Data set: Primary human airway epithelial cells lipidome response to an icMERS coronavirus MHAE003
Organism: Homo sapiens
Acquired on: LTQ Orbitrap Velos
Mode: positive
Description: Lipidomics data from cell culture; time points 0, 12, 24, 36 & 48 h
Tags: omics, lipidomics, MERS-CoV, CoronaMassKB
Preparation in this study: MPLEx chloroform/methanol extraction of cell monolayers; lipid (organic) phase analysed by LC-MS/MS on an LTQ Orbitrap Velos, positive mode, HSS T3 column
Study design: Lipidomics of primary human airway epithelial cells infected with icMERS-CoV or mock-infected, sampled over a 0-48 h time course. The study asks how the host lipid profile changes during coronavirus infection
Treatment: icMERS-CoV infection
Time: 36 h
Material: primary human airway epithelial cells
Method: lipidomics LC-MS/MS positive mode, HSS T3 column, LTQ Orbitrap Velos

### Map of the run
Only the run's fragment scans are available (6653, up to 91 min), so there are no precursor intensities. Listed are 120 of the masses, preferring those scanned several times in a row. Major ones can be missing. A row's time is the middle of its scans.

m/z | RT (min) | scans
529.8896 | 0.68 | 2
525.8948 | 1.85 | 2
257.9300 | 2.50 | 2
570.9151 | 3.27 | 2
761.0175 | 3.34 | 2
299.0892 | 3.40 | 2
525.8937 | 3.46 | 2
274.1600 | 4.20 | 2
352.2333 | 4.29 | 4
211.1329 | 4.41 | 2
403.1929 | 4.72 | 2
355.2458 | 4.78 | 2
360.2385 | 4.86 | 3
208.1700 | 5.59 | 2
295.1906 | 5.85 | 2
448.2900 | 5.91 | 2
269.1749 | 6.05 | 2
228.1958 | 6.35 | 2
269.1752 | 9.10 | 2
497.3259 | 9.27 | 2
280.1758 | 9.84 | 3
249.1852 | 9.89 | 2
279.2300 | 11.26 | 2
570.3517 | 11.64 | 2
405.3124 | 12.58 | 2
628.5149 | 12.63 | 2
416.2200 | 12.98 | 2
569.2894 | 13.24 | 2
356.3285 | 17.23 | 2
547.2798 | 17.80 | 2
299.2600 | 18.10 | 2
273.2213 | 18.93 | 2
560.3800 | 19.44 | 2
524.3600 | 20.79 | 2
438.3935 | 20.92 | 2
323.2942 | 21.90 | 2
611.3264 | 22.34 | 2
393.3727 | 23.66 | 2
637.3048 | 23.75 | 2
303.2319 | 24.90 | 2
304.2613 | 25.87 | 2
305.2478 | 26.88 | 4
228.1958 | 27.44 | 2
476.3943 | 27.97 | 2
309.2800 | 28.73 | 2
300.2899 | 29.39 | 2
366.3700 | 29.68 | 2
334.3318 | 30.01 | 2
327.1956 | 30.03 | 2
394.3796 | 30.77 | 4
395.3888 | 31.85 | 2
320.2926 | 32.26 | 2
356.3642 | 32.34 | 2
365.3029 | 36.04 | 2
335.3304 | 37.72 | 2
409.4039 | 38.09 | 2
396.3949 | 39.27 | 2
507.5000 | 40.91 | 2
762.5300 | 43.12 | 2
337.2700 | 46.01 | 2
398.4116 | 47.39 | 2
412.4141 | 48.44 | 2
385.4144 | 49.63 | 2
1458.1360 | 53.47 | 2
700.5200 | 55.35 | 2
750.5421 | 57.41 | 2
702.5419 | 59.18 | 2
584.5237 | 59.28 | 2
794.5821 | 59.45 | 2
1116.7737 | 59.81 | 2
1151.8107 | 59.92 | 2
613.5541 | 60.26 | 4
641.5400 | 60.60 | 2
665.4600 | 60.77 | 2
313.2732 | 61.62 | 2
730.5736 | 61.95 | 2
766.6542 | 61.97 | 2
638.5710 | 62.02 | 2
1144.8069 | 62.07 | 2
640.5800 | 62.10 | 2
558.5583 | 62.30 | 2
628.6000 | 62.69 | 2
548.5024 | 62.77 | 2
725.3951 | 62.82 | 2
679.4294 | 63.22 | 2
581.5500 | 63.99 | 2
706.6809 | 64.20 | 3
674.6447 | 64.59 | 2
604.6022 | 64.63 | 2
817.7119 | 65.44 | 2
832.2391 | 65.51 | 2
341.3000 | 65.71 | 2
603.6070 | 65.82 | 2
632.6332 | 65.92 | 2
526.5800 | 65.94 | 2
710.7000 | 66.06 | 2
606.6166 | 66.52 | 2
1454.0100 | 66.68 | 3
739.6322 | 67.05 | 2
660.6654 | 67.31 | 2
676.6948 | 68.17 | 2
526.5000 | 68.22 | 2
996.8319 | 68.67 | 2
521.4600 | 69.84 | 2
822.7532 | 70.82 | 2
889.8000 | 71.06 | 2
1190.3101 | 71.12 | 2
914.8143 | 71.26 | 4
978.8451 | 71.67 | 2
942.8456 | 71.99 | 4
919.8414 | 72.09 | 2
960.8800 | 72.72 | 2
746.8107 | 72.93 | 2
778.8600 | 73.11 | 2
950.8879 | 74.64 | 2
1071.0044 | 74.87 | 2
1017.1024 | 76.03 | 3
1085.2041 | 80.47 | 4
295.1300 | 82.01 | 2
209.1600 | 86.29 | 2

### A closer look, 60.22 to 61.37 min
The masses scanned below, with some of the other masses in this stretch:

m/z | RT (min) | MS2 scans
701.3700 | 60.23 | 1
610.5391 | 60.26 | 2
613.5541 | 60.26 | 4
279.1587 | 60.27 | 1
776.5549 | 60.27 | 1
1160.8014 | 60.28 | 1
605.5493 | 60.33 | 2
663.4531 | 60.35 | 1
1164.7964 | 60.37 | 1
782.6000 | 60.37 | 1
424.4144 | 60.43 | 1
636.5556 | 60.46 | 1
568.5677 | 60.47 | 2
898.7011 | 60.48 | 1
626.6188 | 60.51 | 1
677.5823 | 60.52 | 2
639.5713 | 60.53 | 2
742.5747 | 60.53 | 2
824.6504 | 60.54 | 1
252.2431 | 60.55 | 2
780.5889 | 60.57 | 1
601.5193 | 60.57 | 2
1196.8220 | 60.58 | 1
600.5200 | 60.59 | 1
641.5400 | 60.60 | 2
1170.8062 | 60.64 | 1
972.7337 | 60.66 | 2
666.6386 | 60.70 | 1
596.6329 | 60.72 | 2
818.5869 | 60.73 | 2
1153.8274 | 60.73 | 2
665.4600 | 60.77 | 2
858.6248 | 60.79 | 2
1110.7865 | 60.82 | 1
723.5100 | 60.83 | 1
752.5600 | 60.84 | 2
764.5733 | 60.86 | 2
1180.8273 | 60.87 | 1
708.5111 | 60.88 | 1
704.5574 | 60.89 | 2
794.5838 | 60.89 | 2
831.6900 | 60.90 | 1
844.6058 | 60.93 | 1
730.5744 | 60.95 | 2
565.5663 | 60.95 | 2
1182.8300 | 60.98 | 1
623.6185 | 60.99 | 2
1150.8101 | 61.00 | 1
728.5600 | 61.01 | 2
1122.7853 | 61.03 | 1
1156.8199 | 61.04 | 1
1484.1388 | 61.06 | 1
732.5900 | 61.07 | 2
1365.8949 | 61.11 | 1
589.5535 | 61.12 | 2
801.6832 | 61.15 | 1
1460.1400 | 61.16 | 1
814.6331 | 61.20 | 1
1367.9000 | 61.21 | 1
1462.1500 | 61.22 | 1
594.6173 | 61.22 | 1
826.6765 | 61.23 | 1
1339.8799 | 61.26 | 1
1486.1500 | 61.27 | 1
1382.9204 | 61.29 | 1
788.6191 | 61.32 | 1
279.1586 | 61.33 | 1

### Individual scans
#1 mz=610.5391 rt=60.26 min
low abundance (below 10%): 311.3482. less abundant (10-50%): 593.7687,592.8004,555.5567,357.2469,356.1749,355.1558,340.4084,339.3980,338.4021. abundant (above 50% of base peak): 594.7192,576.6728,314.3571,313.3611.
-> Likely siloxane background ion. A better scan would help confirm this.

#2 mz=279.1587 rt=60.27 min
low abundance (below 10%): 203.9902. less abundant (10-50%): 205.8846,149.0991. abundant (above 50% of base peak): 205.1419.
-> The ion is C16H23O4+. A better scan would help confirm this.

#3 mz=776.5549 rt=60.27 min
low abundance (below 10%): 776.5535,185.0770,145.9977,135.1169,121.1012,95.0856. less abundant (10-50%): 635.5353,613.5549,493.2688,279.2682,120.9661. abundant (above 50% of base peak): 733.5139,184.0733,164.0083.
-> Precursor loses C2H8NO4P to 635.5353. Ion formula probably C43H80NNaO7P+.

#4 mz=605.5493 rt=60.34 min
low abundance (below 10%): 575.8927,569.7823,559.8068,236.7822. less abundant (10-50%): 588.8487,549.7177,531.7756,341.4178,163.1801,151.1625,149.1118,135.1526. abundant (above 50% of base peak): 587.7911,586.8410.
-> The ion is C39H73O4+. A better scan would help confirm this.

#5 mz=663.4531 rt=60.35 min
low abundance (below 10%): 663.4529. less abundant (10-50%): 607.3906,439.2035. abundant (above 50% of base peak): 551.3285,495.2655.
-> Precursor loses C4H8 to 607.3906. Fragments: 607.3906 C38H56O4P+, 551.3285 C34H48O4P+, 495.2655 C30H40O4P+, 439.2035 C26H32O4P+. [M+H]+ of C42H63O4P, probably Tris(2,4-di-tert-butylphenyl)phosphate, CC(C)(C)c1ccc(OP(=O)(Oc2ccc(C(C)(C)C)cc2C(C)(C)C)Oc2ccc(C(C)(C)C)cc2C(C)(C)C)c(C(C)(C)C)c1. Likely class: Organic phosphoric acids and derivatives.
Chance of each structure for C42H63O4P [M+H]+:
- Tris(2,4-di-tert-butylphenyl)phosphate, CC(C)(C)c1ccc(OP(=O)(Oc2ccc(C(C)(C)C)cc2C(C)(C)C)Oc2ccc(C(C)(C)C)cc2C(C)(C)C)c(C(C)(C)C)c1 (0.80)
- tris(3,5-ditert-butylphenyl) phosphate, CC(C)(C)c1cc(OP(=O)(Oc2cc(C(C)(C)C)cc(C(C)(C)C)c2)Oc2cc(C(C)(C)C)cc(C(C)(C)C)c2)cc(C(C)(C)C)c1 (0.04)
- other (0.16)

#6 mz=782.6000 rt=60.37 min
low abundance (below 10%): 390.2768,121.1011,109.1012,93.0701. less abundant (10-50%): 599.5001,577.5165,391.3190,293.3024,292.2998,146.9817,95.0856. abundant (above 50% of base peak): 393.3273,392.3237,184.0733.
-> Fragments with one fitting formula: 121.1011 C9H13+, 109.1012 C8H13+, 95.0856 C7H11+, 93.0701 C7H9+. No confident formula. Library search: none.

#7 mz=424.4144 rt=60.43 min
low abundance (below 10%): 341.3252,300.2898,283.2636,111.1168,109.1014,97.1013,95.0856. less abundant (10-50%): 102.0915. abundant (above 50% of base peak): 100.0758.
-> Ion C27H54NO2+, likely [M+H]+ of C27H53NO2; structure open.

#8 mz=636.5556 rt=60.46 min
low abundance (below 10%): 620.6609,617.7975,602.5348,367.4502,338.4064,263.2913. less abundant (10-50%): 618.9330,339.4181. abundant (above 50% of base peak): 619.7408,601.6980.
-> The ion is C39H74NO5+. A better scan would help confirm this. Some main peaks are unassigned, so the spectrum may be mixed.

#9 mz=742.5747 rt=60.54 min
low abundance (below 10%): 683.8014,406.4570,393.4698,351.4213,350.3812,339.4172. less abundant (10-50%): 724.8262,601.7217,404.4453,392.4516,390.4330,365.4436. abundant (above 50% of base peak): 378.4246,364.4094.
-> Ion formula probably C42H81NO7P+.

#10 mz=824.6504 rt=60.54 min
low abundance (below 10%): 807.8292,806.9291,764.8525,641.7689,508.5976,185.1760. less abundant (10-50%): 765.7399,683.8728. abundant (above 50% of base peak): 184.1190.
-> Ion formula probably C48H91NO7P+. A better scan would help confirm this. Some main peaks are unassigned, so the spectrum may be mixed.

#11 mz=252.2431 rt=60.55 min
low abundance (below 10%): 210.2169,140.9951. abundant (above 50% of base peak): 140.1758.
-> The ion is C15H30N3+. A better scan would help confirm this. Some main peaks are unassigned, so the spectrum may be mixed.

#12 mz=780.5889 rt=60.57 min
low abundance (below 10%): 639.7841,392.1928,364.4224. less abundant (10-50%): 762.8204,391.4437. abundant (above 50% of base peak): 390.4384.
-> Ion formula probably C45H83NO7P+. Some main peaks are unassigned, so the spectrum may be mixed.

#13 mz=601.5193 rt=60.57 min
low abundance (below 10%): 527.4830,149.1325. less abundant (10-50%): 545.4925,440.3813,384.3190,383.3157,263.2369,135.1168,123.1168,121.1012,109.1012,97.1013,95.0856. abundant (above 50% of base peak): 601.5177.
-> Ion formula probably C35H70NO6+.

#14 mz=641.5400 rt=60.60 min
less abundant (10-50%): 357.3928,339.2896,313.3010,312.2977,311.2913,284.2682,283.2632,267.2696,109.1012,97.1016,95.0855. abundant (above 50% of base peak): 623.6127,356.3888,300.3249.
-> Likely inorganic or metal-containing ion. A better scan would help confirm this.

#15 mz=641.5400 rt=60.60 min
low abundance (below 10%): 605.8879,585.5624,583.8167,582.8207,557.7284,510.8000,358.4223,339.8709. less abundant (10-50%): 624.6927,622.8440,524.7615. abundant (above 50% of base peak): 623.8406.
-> Ion formula probably C37H73N2O6+. This ion alone may not settle the call.

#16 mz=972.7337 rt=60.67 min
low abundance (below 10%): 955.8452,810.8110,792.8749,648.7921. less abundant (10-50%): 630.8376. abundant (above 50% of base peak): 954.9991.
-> The ion is C54H102NO13+. A better scan would help confirm this. Some main peaks are unassigned, so the spectrum may be mixed.

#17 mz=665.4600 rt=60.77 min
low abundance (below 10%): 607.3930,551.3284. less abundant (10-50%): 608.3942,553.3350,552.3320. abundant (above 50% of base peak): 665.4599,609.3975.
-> Precursor loses C4H8 to 609.3975. Ion formula probably C42H64O4P+. The selected precursor is its M+2 isotope peak.

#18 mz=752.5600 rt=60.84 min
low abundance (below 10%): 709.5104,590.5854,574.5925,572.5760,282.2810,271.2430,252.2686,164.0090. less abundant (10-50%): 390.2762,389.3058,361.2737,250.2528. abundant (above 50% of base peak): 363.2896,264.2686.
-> Assigned product ions: 363.2896 C23H39O3+, 264.2686 C18H34N+. Ion formula probably C43H79NO7P+.

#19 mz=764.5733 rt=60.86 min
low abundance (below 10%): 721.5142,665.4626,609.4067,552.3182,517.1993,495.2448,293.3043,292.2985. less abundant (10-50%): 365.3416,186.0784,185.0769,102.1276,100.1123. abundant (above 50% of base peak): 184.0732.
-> Fragments with one fitting formula: 102.1276 C6H16N+, 100.1123 C6H14N+. No confident formula. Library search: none.

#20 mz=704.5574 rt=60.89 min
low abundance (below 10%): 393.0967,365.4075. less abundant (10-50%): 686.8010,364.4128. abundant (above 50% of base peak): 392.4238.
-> Ion C39H79NO7P+, likely [M+H]+ of C39H78NO7P; structure open. Likely class: Glycerophospholipids.

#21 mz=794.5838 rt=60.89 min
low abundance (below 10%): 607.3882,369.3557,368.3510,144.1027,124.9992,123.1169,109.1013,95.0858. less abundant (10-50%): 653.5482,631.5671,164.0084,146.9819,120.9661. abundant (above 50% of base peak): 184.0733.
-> Fragments with one fitting formula: 109.1013 C8H13+, 95.0858 C7H11+. No confident formula. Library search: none.

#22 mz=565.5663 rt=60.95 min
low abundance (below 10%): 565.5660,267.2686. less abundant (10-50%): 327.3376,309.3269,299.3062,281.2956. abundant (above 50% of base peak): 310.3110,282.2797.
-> Assigned ions: 310.3110 C20H40NO+, 282.2797 C18H36NO+. [M+H]+ of C36H72N2O2; probably N-[2-(hexadecanoylamino)ethyl]octadecanamide, CCCCCCCCCCCCCCCCCC(=O)NCCNC(=O)CCCCCCCCCCCCCCC or a near isomer. Likely class: Fatty Acyls.

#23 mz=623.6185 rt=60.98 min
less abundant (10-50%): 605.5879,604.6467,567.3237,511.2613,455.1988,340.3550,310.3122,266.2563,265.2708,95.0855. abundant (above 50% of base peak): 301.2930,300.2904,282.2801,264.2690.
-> Fragments with one fitting formula: 95.0855 C7H11+. No confident formula. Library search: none.

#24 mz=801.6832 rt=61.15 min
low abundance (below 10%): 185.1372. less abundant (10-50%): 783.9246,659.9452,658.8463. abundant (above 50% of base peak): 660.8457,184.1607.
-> Ion formula probably C46H94N2O6P+. A better scan would help confirm this. Some main peaks are unassigned, so the spectrum may be mixed.

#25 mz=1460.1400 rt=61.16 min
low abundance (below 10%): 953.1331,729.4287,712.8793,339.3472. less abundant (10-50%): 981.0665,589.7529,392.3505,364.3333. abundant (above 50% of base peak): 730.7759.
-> Ion formula probably C82H161N2O14P2+. This ion alone may not settle the call. Some main peaks are unassigned, so the spectrum may be mixed.

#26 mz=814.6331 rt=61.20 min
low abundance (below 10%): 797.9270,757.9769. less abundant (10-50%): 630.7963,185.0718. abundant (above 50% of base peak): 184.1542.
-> Ion formula probably C46H89NO8P+. A better scan would help confirm this. Some main peaks are unassigned, so the spectrum may be mixed.

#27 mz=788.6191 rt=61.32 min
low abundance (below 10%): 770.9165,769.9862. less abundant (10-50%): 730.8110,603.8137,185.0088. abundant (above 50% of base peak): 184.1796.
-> Ion formula probably C44H87NO8P+. A better scan would help confirm this. Some main peaks are unassigned, so the spectrum may be mixed.

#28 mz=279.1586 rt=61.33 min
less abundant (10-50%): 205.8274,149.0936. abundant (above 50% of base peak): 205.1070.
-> Ion formula probably C16H23O4+. A better scan would help confirm this. Some main peaks are unassigned, so the spectrum may be mixed.

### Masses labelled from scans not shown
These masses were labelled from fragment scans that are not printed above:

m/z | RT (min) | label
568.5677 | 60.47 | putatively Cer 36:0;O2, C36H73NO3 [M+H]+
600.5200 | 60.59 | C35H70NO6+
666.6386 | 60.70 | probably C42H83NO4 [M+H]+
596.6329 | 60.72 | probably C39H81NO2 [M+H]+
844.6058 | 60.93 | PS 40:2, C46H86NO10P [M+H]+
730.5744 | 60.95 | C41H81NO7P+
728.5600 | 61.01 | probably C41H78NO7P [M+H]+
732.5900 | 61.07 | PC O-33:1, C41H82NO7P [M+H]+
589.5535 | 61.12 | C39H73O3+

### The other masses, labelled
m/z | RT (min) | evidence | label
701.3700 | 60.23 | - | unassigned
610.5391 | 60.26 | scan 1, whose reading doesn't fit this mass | unassigned
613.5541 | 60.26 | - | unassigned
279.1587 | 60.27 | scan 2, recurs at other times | probably C16H23O4+ (perhaps background, or a peak's tail)
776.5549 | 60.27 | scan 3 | tentatively C43H80NNaO7P+
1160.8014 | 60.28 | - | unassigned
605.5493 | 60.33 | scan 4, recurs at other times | probably C39H73O4+ (perhaps background, or a peak's tail)
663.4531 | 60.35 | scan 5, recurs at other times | likely Tris(2,4-di-tert-butylphenyl)phosphate, C42H63O4P [M+H]+, usually a lab contaminant (perhaps background, or a peak's tail)
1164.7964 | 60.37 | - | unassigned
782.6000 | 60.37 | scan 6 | unassigned
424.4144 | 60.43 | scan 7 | probably C27H53NO2 [M+H]+
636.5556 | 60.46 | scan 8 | probably C39H74NO5+ (the spectrum may be mixed)
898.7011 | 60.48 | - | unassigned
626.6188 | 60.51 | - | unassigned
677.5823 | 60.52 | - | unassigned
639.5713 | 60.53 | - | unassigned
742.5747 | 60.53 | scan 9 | tentatively C42H81NO7P+
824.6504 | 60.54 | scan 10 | tentatively C48H91NO7P+ (the spectrum may be mixed)
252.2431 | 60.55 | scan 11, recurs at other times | probably C15H30N3+ (the spectrum may be mixed) (perhaps background, or a peak's tail)
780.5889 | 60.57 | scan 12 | tentatively C45H83NO7P+ (the spectrum may be mixed)
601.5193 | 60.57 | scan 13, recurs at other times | perhaps an isotope peak of C35H70NO6+ (perhaps background, or a peak's tail)
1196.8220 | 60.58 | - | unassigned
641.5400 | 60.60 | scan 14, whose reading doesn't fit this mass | unassigned
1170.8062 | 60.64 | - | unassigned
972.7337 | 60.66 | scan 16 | probably C54H102NO13+ (the spectrum may be mixed)
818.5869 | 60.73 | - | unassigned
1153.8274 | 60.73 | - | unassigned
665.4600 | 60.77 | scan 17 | perhaps an isotope peak of C42H64O4P+
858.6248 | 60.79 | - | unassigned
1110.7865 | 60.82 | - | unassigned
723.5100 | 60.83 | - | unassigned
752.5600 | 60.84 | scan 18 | tentatively C43H79NO7P+
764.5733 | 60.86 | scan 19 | unassigned
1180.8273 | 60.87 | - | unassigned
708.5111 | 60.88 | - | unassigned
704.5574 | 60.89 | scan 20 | probably C39H78NO7P [M+H]+
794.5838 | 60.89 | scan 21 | unassigned
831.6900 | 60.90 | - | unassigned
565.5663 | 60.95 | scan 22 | likely N-[2-(hexadecanoylamino)ethyl]octadecanamide or an isomer, C36H72N2O2 [M+H]+, usually a lab contaminant
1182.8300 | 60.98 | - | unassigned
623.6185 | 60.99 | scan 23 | unassigned
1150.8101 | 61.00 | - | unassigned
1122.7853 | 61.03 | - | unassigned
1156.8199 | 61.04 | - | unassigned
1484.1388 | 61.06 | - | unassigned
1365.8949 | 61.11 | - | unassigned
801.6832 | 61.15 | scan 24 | tentatively C46H94N2O6P+ (the spectrum may be mixed)
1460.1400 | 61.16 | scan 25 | tentatively C82H161N2O14P2+ (the spectrum may be mixed)
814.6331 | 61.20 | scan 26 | tentatively C46H89NO8P+ (the spectrum may be mixed)
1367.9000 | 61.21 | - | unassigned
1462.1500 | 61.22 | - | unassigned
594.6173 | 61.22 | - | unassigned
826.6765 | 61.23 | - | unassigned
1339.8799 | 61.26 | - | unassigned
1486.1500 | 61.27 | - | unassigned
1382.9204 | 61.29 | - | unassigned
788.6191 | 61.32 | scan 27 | tentatively C44H87NO8P+ (the spectrum may be mixed)
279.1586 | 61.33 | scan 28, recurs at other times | tentatively C16H23O4+ (the spectrum may be mixed) (perhaps background, or a peak's tail)